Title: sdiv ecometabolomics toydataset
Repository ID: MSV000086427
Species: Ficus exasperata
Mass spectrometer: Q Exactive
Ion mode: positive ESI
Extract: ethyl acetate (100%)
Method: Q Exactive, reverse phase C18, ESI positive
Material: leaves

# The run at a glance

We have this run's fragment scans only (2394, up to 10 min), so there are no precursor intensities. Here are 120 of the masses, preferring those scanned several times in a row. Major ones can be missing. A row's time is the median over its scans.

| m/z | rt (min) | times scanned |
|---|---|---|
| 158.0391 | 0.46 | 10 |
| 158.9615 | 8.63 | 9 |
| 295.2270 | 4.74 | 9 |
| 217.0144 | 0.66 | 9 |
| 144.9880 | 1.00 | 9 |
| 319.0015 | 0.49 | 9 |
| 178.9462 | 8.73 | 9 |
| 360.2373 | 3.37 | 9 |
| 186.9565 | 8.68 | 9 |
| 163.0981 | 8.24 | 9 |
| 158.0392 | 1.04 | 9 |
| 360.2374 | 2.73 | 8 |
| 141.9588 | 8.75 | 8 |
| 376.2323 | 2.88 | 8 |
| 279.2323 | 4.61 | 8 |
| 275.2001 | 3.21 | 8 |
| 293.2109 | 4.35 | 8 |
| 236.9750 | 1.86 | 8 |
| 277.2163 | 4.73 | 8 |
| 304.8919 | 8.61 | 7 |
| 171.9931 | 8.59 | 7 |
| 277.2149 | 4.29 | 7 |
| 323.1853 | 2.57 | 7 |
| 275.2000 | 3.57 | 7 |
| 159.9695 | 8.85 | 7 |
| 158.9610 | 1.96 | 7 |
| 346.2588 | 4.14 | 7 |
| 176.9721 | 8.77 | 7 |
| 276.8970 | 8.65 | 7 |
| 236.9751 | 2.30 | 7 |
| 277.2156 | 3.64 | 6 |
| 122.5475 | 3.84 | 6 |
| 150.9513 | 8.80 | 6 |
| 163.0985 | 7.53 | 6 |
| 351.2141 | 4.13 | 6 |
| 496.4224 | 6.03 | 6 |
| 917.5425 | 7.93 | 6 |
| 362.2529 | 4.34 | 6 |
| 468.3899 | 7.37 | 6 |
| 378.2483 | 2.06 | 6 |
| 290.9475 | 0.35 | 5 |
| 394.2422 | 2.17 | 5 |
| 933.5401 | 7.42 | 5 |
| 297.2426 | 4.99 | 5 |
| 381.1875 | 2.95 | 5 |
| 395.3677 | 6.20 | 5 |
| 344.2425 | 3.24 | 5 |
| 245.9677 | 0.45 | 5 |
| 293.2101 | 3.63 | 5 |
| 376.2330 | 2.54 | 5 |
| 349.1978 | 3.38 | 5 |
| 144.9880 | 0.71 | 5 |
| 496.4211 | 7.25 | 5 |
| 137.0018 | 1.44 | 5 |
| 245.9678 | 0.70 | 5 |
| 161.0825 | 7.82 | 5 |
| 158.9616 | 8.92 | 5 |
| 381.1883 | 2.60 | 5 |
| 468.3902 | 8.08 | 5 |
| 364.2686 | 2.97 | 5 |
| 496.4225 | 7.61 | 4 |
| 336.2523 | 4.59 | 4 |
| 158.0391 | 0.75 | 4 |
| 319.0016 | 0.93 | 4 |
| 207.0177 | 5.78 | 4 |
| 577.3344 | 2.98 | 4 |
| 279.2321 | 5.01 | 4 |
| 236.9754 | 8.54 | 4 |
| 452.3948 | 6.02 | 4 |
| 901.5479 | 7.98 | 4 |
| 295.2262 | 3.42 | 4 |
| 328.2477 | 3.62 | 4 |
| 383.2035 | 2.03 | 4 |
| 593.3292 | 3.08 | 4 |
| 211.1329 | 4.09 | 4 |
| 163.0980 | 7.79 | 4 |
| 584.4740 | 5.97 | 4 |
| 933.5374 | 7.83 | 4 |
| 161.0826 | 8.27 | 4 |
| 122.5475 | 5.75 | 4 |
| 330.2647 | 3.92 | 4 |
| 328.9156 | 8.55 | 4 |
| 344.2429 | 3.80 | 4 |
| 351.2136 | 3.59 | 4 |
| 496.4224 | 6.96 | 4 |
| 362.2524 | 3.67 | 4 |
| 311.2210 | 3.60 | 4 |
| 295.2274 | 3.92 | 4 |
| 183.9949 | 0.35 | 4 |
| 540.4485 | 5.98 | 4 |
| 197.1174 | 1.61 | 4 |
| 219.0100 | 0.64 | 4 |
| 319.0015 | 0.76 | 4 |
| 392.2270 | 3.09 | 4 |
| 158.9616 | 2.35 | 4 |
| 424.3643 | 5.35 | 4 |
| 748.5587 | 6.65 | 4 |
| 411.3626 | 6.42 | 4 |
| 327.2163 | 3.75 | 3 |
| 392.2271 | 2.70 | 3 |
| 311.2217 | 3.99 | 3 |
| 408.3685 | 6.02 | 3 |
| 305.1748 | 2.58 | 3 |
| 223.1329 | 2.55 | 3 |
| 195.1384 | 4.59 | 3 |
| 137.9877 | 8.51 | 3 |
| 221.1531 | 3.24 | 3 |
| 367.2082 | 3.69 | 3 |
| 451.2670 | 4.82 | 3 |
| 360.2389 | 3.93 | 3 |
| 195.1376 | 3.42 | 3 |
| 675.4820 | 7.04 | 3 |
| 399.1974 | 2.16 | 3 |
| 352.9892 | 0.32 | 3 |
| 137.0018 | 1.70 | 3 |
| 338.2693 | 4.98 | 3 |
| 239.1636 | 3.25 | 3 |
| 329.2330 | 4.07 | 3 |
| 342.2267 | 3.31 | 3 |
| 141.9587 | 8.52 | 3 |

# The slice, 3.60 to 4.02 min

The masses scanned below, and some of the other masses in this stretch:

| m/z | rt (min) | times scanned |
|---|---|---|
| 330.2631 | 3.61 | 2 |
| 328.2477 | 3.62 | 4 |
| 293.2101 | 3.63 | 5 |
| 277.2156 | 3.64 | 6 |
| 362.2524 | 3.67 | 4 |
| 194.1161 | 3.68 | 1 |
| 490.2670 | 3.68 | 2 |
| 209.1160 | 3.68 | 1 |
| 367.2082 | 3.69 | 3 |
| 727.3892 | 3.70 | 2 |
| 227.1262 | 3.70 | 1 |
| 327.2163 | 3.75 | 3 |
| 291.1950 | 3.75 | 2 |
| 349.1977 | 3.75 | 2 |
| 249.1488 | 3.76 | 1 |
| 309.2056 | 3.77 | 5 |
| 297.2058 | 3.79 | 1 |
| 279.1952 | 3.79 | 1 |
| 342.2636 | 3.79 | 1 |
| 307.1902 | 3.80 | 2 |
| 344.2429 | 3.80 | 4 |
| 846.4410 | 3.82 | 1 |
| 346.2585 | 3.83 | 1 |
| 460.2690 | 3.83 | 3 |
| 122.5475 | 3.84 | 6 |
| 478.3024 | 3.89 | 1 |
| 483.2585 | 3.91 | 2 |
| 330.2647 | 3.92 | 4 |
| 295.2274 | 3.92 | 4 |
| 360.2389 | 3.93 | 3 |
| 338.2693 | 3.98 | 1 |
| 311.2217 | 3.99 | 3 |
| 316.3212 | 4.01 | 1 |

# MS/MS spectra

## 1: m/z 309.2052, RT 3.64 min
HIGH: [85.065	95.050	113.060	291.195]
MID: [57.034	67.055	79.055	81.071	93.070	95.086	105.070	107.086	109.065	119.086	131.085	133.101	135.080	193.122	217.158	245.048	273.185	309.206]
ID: The ion is C18H29O4+.
Assigned peaks: 57.034: C3H5O+; 67.055: C5H7+; 79.055: C6H7+; 81.071: C6H9+; 85.065: C5H9O+; 93.070: C7H9+; 95.050: C6H7O+; 95.086: C7H11+; 105.070: C8H9+; 107.086: C8H11+; 109.065: C7H9O+; 113.060: C6H9O2+ (loss of C12H20O2); 119.086: C9H11+ (loss of C9H18O4); 131.085: C10H11+ (loss of C8H18O4); 133.101: C10H13+ (loss of C8H16O4); 135.080: C9H11O+ (loss of C9H18O3); 193.122: C12H17O2+ (loss of C6H12O2); 217.158: C15H21O+ (loss of C3H8O3); 273.185: C18H25O2+ (loss of 2 H2O); 291.195: C18H27O3+ (loss of H2O); 309.206: C18H29O4+ precursor

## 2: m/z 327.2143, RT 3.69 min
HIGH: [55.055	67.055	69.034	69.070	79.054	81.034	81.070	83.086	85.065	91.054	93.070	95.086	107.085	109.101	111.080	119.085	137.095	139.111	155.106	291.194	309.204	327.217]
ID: Tentative composition C18H31O5+. This ion alone may not settle the call.
Assigned peaks: 55.055: C4H7+; 67.055: C5H7+; 69.034: C4H5O+; 69.070: C5H9+; 79.054: C6H7+; 81.034: C5H5O+; 81.070: C6H9+; 83.086: C6H11+; 85.065: C5H9O+; 91.054: C7H7+; 93.070: C7H9+; 95.086: C7H11+; 107.085: C8H11+; 109.101: C8H13+; 111.080: C7H11O+; 119.085: C9H11+; 137.095: C9H13O+ (loss of C9H18O4); 139.111: C9H15O+ (loss of C9H16O4); 155.106: C9H15O2+ (loss of C9H16O3); 291.194: C18H27O3+ (loss of 2 H2O); 309.204: C18H29O4+ (loss of H2O); 327.217: C18H31O5+ precursor

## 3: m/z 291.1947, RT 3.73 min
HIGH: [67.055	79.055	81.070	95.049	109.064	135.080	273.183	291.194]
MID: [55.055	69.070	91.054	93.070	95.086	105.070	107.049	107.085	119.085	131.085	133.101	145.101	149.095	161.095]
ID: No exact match. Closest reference: FA 18:3;O2 ([M+H-H2O]+ 293.2111), shifted by -2.0157 (-H2). (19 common, 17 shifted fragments) Ion formula C18H27O3+. The formula is firmer than the structure.
Assigned peaks: 55.055: C4H7+; 67.055: C5H7+; 69.070: C5H9+; 79.055: C6H7+; 81.070: C6H9+; 91.054: C7H7+; 93.070: C7H9+ (loss of C11H18O3); 95.049: C6H7O+ (loss of C12H20O2); 95.086: C7H11+ (loss of C11H16O3); 105.070: C8H9+ (loss of C10H18O3); 107.049: C7H7O+ (loss of C11H20O2); 107.085: C8H11+ (loss of C10H16O3); 109.064: C7H9O+ (loss of C11H18O2); 119.085: C9H11+ (loss of C9H16O3); 131.085: C10H11+ (loss of C8H16O3); 133.101: C10H13+ (loss of C8H14O3); 135.080: C9H11O+ (loss of C9H16O2); 145.101: C11H13+ (loss of C7H14O3); 149.095: C10H13O+ (loss of C8H14O2); 161.095: C11H13O+ (loss of C7H14O2); 273.183: C18H25O2+ (loss of H2O); 291.194: C18H27O3+ precursor

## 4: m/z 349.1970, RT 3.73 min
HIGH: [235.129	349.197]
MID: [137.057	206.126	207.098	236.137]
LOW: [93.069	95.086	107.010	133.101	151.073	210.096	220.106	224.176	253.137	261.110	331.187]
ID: C18H30NaO5+; most likely C18H30O5 as [M+Na]+. No structure assigned.
Assigned peaks: 107.010: C4H4NaO2+; 137.057: C6H10NaO2+; 151.073: C7H12NaO2+ (loss of C11H18O3); 207.098: C10H16NaO3+ (loss of C8H14O2); 235.129: C12H20NaO3+ (loss of C6H10O2); 261.110: C13H18NaO4+ (loss of C5H12O); 331.187: C18H28NaO4+ (loss of H2O); 349.197: C18H30NaO5+ precursor

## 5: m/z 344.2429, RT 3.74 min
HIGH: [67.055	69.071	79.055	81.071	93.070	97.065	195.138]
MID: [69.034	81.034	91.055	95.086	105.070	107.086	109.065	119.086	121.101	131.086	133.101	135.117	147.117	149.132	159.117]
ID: Appears at about the same time as scan 4, and the two masses fit one molecule, C18H30O5, as [M+Na]+ there and [M+NH4]+ here. So this ion is probably C18H34NO5+.
Assigned peaks: 67.055: C5H7+; 69.034: C4H5O+; 69.071: C5H9+; 79.055: C6H7+; 81.034: C5H5O+; 81.071: C6H9+; 91.055: C7H7+; 93.070: C7H9+; 95.086: C7H11+; 97.065: C6H9O+; 105.070: C8H9+; 107.086: C8H11+; 109.065: C7H9O+; 119.086: C9H11+; 121.101: C9H13+; 131.086: C10H11+; 133.101: C10H13+; 135.117: C10H15+; 147.117: C11H15+; 149.132: C11H17+ (loss of C7H17NO5); 159.117: C12H15+; 195.138: C12H19O2+ (loss of C6H15NO3)

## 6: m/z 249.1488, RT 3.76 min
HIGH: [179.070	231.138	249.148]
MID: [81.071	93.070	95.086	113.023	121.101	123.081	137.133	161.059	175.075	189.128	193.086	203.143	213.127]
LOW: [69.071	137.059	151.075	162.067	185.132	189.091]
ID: C15H21O3+; most likely C15H20O3 as [M+H]+. No structure assigned.
Assigned peaks: 69.071: C5H9+ (loss of C10H12O3); 81.071: C6H9+ (loss of C9H12O3); 93.070: C7H9+ (loss of C8H12O3); 95.086: C7H11+ (loss of C8H10O3); 113.023: C5H5O3+ (loss of C10H16); 121.101: C9H13+ (loss of C6H8O3); 123.081: C8H11O+ (loss of C7H10O2); 137.059: C8H9O2+ (loss of C7H12O); 137.133: C10H17+ (loss of C5H4O3); 161.059: C10H9O2+ (loss of C5H12O); 175.075: C11H11O2+ (loss of C4H10O); 179.070: C10H11O3+ (loss of C5H10); 185.132: C14H17+ (loss of CH2O2 + H2O); 189.128: C13H17O+ (loss of C2H4O2); 193.086: C11H13O3+ (loss of C4H8); 203.143: C14H19O+ (loss of CH2O2); 213.127: C15H17O+ (loss of 2 H2O); 231.138: C15H19O2+ (loss of H2O); 249.148: C15H21O3+ precursor

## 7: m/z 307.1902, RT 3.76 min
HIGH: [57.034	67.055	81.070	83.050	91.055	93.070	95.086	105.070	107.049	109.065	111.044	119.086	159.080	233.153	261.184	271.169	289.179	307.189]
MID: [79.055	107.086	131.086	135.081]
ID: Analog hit: alprostadil | CCCCCC(O)C=CC1C(O)CC(=O)C1CCCCCCC(=O)O | [M+H-H2O]+ | delta -30.0470 | -C2H6. 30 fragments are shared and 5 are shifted. Ion formula C18H27O4+. The link is tentative.
Assigned peaks: 57.034: C3H5O+; 67.055: C5H7+; 79.055: C6H7+; 81.070: C6H9+; 83.050: C5H7O+; 91.055: C7H7+; 93.070: C7H9+; 95.086: C7H11+; 105.070: C8H9+; 107.049: C7H7O+; 107.086: C8H11+; 109.065: C7H9O+ (loss of C11H18O3); 119.086: C9H11+ (loss of C9H16O4); 131.086: C10H11+ (loss of C8H16O4); 233.153: C15H21O2+ (loss of C3H6O2); 261.184: C17H25O2+ (loss of CH2O2); 271.169: C18H23O2+ (loss of 2 H2O); 289.179: C18H25O3+ (loss of H2O); 307.189: C18H27O4+ precursor

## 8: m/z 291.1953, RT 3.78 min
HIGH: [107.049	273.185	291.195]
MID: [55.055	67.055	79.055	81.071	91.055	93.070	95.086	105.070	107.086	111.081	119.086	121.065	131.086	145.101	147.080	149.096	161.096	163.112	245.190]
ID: The ion is C18H27O3+.
Assigned peaks: 55.055: C4H7+; 67.055: C5H7+; 79.055: C6H7+; 81.071: C6H9+; 91.055: C7H7+; 93.070: C7H9+ (loss of C11H18O3); 95.086: C7H11+ (loss of C11H16O3); 105.070: C8H9+ (loss of C10H18O3); 107.049: C7H7O+ (loss of C11H20O2); 107.086: C8H11+ (loss of C10H16O3); 111.081: C7H11O+ (loss of C11H16O2); 119.086: C9H11+ (loss of C9H16O3); 121.065: C8H9O+ (loss of C10H18O2); 131.086: C10H11+ (loss of C8H16O3); 145.101: C11H13+ (loss of C7H14O3); 147.080: C10H11O+ (loss of C8H16O2); 149.096: C10H13O+ (loss of C8H14O2); 161.096: C11H13O+ (loss of C7H14O2); 163.112: C11H15O+ (loss of C7H12O2); 245.190: C17H25O+ (loss of CH2O2); 273.185: C18H25O2+ (loss of H2O); 291.195: C18H27O3+ precursor

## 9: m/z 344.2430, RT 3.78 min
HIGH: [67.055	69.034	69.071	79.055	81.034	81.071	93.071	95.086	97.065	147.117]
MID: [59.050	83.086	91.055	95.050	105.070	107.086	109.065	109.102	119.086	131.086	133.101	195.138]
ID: Appears at about the same time as scan 4, and the two masses fit one molecule, C18H30O5, as [M+Na]+ there and [M+NH4]+ here. The ion is then C18H34NO5+.
Assigned peaks: 59.050: C3H7O+; 67.055: C5H7+; 69.034: C4H5O+; 69.071: C5H9+; 79.055: C6H7+; 81.034: C5H5O+; 81.071: C6H9+; 83.086: C6H11+; 91.055: C7H7+; 93.071: C7H9+; 95.050: C6H7O+; 95.086: C7H11+; 97.065: C6H9O+; 105.070: C8H9+; 107.086: C8H11+; 109.065: C7H9O+; 109.102: C8H13+; 119.086: C9H11+; 131.086: C10H11+; 133.101: C10H13+; 147.117: C11H15+; 195.138: C12H19O2+ (loss of C6H15NO3)

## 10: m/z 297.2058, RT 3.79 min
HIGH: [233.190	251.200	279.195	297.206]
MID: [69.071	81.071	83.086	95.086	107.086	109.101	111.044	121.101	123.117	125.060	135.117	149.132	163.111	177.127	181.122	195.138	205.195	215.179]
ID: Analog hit: 2-(6-hydroxy-6-methyloctyl)-2H-furan-5-one | CCC(C)(O)CCCCCC1C=CC(=O)O1 | [M+H-H2O]+ | delta +88.0524 | +C4H8O2. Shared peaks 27, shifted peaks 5. Ion formula C17H29O4+. The link is tentative.
Assigned peaks: 69.071: C5H9+; 81.071: C6H9+; 83.086: C6H11+; 95.086: C7H11+; 107.086: C8H11+ (loss of C9H18O4); 109.101: C8H13+ (loss of C9H16O4); 121.101: C9H13+ (loss of C8H16O4); 123.117: C9H15+ (loss of C8H14O4); 125.060: C7H9O2+ (loss of C10H20O2); 135.117: C10H15+ (loss of C7H14O4); 149.132: C11H17+ (loss of C6H12O4); 181.122: C11H17O2+ (loss of C6H12O2); 195.138: C12H19O2+ (loss of C5H10O2); 251.200: C16H27O2+ (loss of CH2O2); 279.195: C17H27O3+ (loss of H2O); 297.206: C17H29O4+ precursor

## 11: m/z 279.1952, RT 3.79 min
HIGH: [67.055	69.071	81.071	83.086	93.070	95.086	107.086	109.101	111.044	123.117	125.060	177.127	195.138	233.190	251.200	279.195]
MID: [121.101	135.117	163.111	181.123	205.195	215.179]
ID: The ion is C17H27O3+.
Assigned peaks: 67.055: C5H7+; 69.071: C5H9+; 81.071: C6H9+ (loss of C11H18O3); 83.086: C6H11+ (loss of C11H16O3); 93.070: C7H9+ (loss of C10H18O3); 95.086: C7H11+ (loss of C10H16O3); 107.086: C8H11+ (loss of C9H16O3); 109.101: C8H13+ (loss of C9H14O3); 111.044: C6H7O2+ (loss of C11H20O); 121.101: C9H13+ (loss of C8H14O3); 123.117: C9H15+ (loss of C8H12O3); 125.060: C7H9O2+ (loss of C10H18O); 135.117: C10H15+ (loss of C7H12O3); 163.111: C11H15O+ (loss of C6H12O2); 177.127: C12H17O+ (loss of C5H10O2); 181.123: C11H17O2+ (loss of C6H10O); 195.138: C12H19O2+ (loss of C5H8O); 205.195: C15H25+ (loss of C2H2O3); 215.179: C16H23+ (loss of CH2O2 + H2O); 233.190: C16H25O+ (loss of CH2O2); 251.200: C16H27O2+ (loss of CO); 279.195: C17H27O3+ precursor

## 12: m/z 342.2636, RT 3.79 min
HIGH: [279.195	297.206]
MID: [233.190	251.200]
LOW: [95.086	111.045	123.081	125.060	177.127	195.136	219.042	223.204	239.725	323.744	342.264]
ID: The ion is C19H36NO4+.
Assigned peaks: 233.190: C16H25O+; 251.200: C16H27O2+ (loss of C3H9NO2); 279.195: C17H27O3+; 297.206: C17H29O4+ (loss of C2H7N); 342.264: C19H36NO4+ precursor

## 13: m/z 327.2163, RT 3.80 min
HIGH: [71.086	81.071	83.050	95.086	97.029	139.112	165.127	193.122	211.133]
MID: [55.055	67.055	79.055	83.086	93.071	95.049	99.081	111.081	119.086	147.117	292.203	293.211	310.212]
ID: Appears at about the same time as scan 4, and together they fit one molecule, C18H30O5, as [M+Na]+ there and [M+H]+ here. The ion is then C18H31O5+.
Assigned peaks: 55.055: C4H7+; 67.055: C5H7+; 71.086: C5H11+; 79.055: C6H7+; 81.071: C6H9+; 83.050: C5H7O+; 83.086: C6H11+; 93.071: C7H9+; 95.049: C6H7O+; 95.086: C7H11+; 97.029: C5H5O2+; 99.081: C6H11O+; 111.081: C7H11O+; 119.086: C9H11+; 139.112: C9H15O+ (loss of C9H16O4); 147.117: C11H15+ (loss of C7H16O5); 165.127: C11H17O+ (loss of C7H14O4); 193.122: C12H17O2+ (loss of C6H14O3); 211.133: C12H19O3+ (loss of C6H12O2)

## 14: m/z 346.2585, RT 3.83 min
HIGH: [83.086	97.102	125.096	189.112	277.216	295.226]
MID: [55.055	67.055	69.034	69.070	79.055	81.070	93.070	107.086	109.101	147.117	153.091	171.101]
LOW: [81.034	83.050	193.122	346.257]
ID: The ion is C18H36NO5+.
Assigned peaks: 55.055: C4H7+; 67.055: C5H7+; 69.034: C4H5O+; 69.070: C5H9+; 79.055: C6H7+; 81.070: C6H9+; 83.086: C6H11+; 93.070: C7H9+; 97.102: C7H13+; 107.086: C8H11+; 109.101: C8H13+; 125.096: C8H13O+; 147.117: C11H15+; 153.091: C9H13O2+; 171.101: C9H15O3+ (loss of C9H21NO2); 189.112: C9H17O4+ (loss of C9H19NO); 346.257: C18H36NO5+ precursor

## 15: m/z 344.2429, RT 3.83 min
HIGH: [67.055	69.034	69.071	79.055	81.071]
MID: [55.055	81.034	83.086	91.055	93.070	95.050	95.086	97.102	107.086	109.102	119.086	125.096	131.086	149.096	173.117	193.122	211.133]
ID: Appears at about the same time as scan 4, and together they fit one molecule, C18H30O5, as [M+Na]+ there and [M+NH4]+ here. The ion is then C18H34NO5+.
Assigned peaks: 55.055: C4H7+; 67.055: C5H7+; 69.034: C4H5O+; 69.071: C5H9+; 79.055: C6H7+; 81.034: C5H5O+; 81.071: C6H9+; 83.086: C6H11+; 91.055: C7H7+; 93.070: C7H9+; 95.050: C6H7O+; 95.086: C7H11+; 97.102: C7H13+; 107.086: C8H11+; 109.102: C8H13+; 119.086: C9H11+; 125.096: C8H13O+; 131.086: C10H11+; 149.096: C10H13O+; 173.117: C9H17O3+ (loss of C9H17NO2); 211.133: C12H19O3+ (loss of C6H15NO2)

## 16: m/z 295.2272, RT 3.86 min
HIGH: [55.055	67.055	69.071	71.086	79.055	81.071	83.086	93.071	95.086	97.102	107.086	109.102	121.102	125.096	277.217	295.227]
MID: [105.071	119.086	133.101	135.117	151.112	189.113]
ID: The ion is C18H31O3+.
Assigned peaks: 55.055: C4H7+; 67.055: C5H7+; 69.071: C5H9+; 71.086: C5H11+; 79.055: C6H7+; 81.071: C6H9+; 83.086: C6H11+; 93.071: C7H9+; 95.086: C7H11+; 97.102: C7H13+ (loss of C11H18O3); 105.071: C8H9+ (loss of C10H22O3); 107.086: C8H11+ (loss of C10H20O3); 109.102: C8H13+ (loss of C10H18O3); 119.086: C9H11+ (loss of C9H20O3); 121.102: C9H13+ (loss of C9H18O3); 125.096: C8H13O+ (loss of C10H18O2); 133.101: C10H13+ (loss of C8H18O3); 135.117: C10H15+ (loss of C8H16O3); 151.112: C10H15O+ (loss of C8H16O2); 277.217: C18H29O2+ (loss of H2O); 295.227: C18H31O3+ precursor

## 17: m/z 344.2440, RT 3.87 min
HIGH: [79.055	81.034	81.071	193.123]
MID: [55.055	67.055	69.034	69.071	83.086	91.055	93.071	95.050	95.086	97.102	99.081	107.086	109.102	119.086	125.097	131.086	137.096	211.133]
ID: Appears at about the same time as scan 4, and together they fit one molecule, C18H30O5, as [M+Na]+ there and [M+NH4]+ here. The ion is then C18H34NO5+.
Assigned peaks: 55.055: C4H7+; 67.055: C5H7+; 69.034: C4H5O+; 69.071: C5H9+; 79.055: C6H7+; 81.034: C5H5O+; 81.071: C6H9+; 83.086: C6H11+; 91.055: C7H7+; 93.071: C7H9+; 95.050: C6H7O+; 95.086: C7H11+; 97.102: C7H13+; 99.081: C6H11O+; 107.086: C8H11+; 109.102: C8H13+; 119.086: C9H11+; 125.097: C8H13O+; 131.086: C10H11+; 137.096: C9H13O+; 211.133: C12H19O3+ (loss of C6H15NO2)

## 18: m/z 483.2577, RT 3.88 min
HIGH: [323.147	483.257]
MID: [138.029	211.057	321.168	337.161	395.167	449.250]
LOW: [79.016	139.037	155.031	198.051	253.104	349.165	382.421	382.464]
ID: Tentative composition C29H36N2NaO3+. This ion alone may not settle the call.

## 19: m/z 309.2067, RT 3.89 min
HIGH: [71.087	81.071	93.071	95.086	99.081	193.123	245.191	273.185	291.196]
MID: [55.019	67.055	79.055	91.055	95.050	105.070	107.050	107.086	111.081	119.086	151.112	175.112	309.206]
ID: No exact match. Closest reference: FA 18:3;O ([M+H]+ 295.2268), shifted by +13.9793 (+O -H2). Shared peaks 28, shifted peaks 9. Likely C18H28O4, observed as [M+H]+. The formula is firmer than the structure.
Assigned peaks: 67.055: C5H7+; 71.087: C5H11+; 79.055: C6H7+; 81.071: C6H9+; 91.055: C7H7+; 93.071: C7H9+; 95.050: C6H7O+; 95.086: C7H11+; 99.081: C6H11O+; 105.070: C8H9+; 107.050: C7H7O+; 107.086: C8H11+; 111.081: C7H11O+ (loss of C11H18O3); 119.086: C9H11+ (loss of C9H18O4); 151.112: C10H15O+ (loss of C8H14O3); 175.112: C12H15O+ (loss of C6H14O3); 193.123: C12H17O2+ (loss of C6H12O2); 291.196: C18H27O3+ (loss of H2O); 309.206: C18H29O4+ precursor

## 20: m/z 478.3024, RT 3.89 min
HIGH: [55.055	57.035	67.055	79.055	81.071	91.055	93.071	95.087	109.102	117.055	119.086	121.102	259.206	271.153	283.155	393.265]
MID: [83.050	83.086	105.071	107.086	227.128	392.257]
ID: Low-mass fragments fit 121.102 C9H13+, 119.086 C9H11+, 107.086 C8H11+, 105.071 C8H9+, 95.087 C7H11+, 93.071 C7H9+, 91.055 C7H7+, 83.086 C6H11+, 81.071 C6H9+, 79.055 C6H7+, 67.055 C5H7+, 57.035 C3H5O+, 55.055 C4H7+. Often a marker: 91.055 (benzyl or tropylium); isomers are possible. Ranked ion formulas (unconfirmed): C23H44NO9+, score 0.38.

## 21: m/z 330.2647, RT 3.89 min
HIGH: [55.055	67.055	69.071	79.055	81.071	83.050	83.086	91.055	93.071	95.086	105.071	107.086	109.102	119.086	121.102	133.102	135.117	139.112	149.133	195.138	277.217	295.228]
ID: C18H36NO4+; most likely C18H32O4 as [M+NH4]+. No structure assigned.
Assigned peaks: 55.055: C4H7+; 67.055: C5H7+; 69.071: C5H9+; 79.055: C6H7+; 81.071: C6H9+; 83.050: C5H7O+; 83.086: C6H11+; 91.055: C7H7+; 93.071: C7H9+; 95.086: C7H11+; 105.071: C8H9+; 107.086: C8H11+; 109.102: C8H13+; 119.086: C9H11+; 121.102: C9H13+; 133.102: C10H13+; 135.117: C10H15+; 139.112: C9H15O+ (loss of C9H21NO3); 149.133: C11H17+; 277.217: C18H29O2+ (loss of 2 H2O + NH3); 295.228: C18H31O3+ (loss of H2O + NH3)

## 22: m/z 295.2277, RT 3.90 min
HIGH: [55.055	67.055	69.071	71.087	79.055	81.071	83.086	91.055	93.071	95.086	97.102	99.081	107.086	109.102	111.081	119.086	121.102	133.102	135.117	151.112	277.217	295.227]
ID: Appears at about the same time as scan 21, and the two masses fit one molecule, C18H32O4, as [M+NH4]+ there and [M+H-H2O]+ here. The ion is then C18H31O3+.
Assigned peaks: 55.055: C4H7+; 67.055: C5H7+; 69.071: C5H9+; 71.087: C5H11+; 79.055: C6H7+; 81.071: C6H9+; 83.086: C6H11+; 91.055: C7H7+; 93.071: C7H9+; 95.086: C7H11+; 97.102: C7H13+ (loss of C11H18O3); 99.081: C6H11O+ (loss of C12H20O2); 107.086: C8H11+ (loss of C10H20O3); 109.102: C8H13+ (loss of C10H18O3); 111.081: C7H11O+ (loss of C11H20O2); 119.086: C9H11+ (loss of C9H20O3); 121.102: C9H13+ (loss of C9H18O3); 133.102: C10H13+ (loss of C8H18O3); 135.117: C10H15+ (loss of C8H16O3); 151.112: C10H15O+ (loss of C8H16O2); 277.217: C18H29O2+ (loss of H2O); 295.227: C18H31O3+ precursor

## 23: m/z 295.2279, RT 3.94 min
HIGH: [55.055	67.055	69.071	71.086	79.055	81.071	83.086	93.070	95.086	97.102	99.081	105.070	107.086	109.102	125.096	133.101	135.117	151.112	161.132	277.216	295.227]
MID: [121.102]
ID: Comes out with scan 21, and the two masses fit one molecule, C18H32O4, as [M+NH4]+ there and [M+H-H2O]+ here. So this ion is probably C18H31O3+.
Assigned peaks: 55.055: C4H7+; 67.055: C5H7+; 69.071: C5H9+; 71.086: C5H11+; 79.055: C6H7+; 81.071: C6H9+; 83.086: C6H11+; 93.070: C7H9+; 95.086: C7H11+; 97.102: C7H13+ (loss of C11H18O3); 99.081: C6H11O+ (loss of C12H20O2); 105.070: C8H9+ (loss of C10H22O3); 107.086: C8H11+ (loss of C10H20O3); 109.102: C8H13+ (loss of C10H18O3); 121.102: C9H13+ (loss of C9H18O3); 125.096: C8H13O+ (loss of C10H18O2); 133.101: C10H13+ (loss of C8H18O3); 135.117: C10H15+ (loss of C8H16O3); 151.112: C10H15O+ (loss of C8H16O2); 161.132: C12H17+ (loss of C6H14O3); 277.216: C18H29O2+ (loss of H2O); 295.227: C18H31O3+ precursor

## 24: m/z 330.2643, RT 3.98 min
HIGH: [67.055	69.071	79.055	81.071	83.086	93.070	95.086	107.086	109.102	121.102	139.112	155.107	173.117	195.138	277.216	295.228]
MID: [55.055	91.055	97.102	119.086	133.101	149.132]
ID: C18H36NO4+; most likely C18H32O4 as [M+NH4]+. No structure assigned.
Assigned peaks: 55.055: C4H7+; 67.055: C5H7+; 69.071: C5H9+; 79.055: C6H7+; 81.071: C6H9+; 83.086: C6H11+; 91.055: C7H7+; 93.070: C7H9+; 95.086: C7H11+; 97.102: C7H13+; 107.086: C8H11+; 109.102: C8H13+; 119.086: C9H11+; 121.102: C9H13+; 133.101: C10H13+; 139.112: C9H15O+ (loss of C9H21NO3); 149.132: C11H17+; 155.107: C9H15O2+ (loss of C9H21NO2); 173.117: C9H17O3+ (loss of C9H19NO); 277.216: C18H29O2+ (loss of 2 H2O + NH3); 295.228: C18H31O3+ (loss of H2O + NH3)

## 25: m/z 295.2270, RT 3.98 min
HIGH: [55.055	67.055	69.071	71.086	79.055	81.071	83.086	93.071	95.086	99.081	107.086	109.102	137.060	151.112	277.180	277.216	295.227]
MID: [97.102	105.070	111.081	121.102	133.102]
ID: Elutes with scan 21, and the two masses fit one molecule, C18H32O4, as [M+NH4]+ there and [M+H-H2O]+ here. The ion is then C18H31O3+.
Assigned peaks: 55.055: C4H7+; 67.055: C5H7+; 69.071: C5H9+; 71.086: C5H11+; 79.055: C6H7+; 81.071: C6H9+; 83.086: C6H11+; 93.071: C7H9+; 95.086: C7H11+; 97.102: C7H13+ (loss of C11H18O3); 99.081: C6H11O+ (loss of C12H20O2); 105.070: C8H9+ (loss of C10H22O3); 107.086: C8H11+ (loss of C10H20O3); 109.102: C8H13+ (loss of C10H18O3); 111.081: C7H11O+ (loss of C11H20O2); 121.102: C9H13+ (loss of C9H18O3); 133.102: C10H13+ (loss of C8H18O3); 137.060: C8H9O2+ (loss of C10H22O); 151.112: C10H15O+ (loss of C8H16O2); 277.216: C18H29O2+ (loss of H2O); 295.227: C18H31O3+ precursor

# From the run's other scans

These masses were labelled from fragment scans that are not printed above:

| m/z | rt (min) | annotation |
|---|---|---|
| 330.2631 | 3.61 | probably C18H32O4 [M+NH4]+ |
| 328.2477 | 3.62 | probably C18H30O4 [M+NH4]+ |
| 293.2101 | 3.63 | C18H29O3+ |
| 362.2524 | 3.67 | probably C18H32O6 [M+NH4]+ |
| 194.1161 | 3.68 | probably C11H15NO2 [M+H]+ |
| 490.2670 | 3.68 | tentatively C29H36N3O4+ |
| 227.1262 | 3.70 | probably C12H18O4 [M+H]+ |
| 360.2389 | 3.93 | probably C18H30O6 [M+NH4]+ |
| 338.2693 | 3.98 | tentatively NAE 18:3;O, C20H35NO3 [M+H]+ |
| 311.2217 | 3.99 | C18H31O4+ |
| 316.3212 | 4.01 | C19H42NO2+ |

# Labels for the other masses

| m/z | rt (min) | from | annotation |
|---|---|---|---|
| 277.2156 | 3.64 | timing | probably [M+H-2H2O]+ of the molecule that gives 330.2631 (C18H32O4) |
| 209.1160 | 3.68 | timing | probably [M+H-H2O]+ of the molecule that gives 227.1262 (C12H18O4) |
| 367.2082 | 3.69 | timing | probably [M+Na]+ of the molecule that gives 362.2524 (C18H32O6) |
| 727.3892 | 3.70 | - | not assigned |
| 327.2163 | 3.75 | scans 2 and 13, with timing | probably [M+H]+ of the molecule that gives 344.2429 (C18H30O5) |
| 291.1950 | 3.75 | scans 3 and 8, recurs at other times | C18H27O3+ (perhaps background, or a peak's tail) |
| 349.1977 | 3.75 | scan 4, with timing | probably [M+Na]+ of the molecule that gives 344.2429 (C18H30O5) |
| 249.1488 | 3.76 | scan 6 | probably C15H20O3 [M+H]+ |
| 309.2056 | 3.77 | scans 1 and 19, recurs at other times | probably C18H28O4 [M+H]+ (perhaps background, or a peak's tail) |
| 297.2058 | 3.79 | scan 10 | C17H29O4+ |
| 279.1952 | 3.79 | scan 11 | C17H27O3+ |
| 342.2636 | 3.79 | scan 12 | C19H36NO4+ |
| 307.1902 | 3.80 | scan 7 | C18H27O4+ |
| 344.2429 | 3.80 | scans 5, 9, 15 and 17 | probably C18H30O5 [M+NH4]+ |
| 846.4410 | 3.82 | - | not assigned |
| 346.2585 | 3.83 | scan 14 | C18H36NO5+ |
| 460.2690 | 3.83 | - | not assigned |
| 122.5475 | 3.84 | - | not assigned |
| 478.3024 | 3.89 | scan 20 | not assigned |
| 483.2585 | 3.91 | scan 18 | tentatively C29H36N2NaO3+ |
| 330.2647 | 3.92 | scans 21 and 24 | probably C18H32O4 [M+NH4]+ |
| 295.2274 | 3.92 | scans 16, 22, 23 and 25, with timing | probably [M+H-H2O]+ of the molecule that gives 330.2647 (C18H32O4) |

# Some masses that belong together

- At 3.61 min, 2 masses probably come from one molecule, C18H32O4: 330.2631 [M+NH4]+ and 277.2156 [M+H-2H2O]+.
- At 3.67 min, 2 masses probably come from one molecule, C18H32O6: 362.2524 [M+NH4]+ and 367.2082 [M+Na]+.
- At 3.70 min, 2 masses probably come from one molecule, C12H18O4: 227.1262 [M+H]+ and 209.1160 [M+H-H2O]+.
- At 3.80 min, 3 masses probably come from one molecule, C18H30O5: 344.2429 [M+NH4]+, 327.2163 [M+H]+ and 349.1977 [M+Na]+.
- At 3.92 min, 2 masses probably come from one molecule, C18H32O4: 330.2647 [M+NH4]+ and 295.2274 [M+H-H2O]+.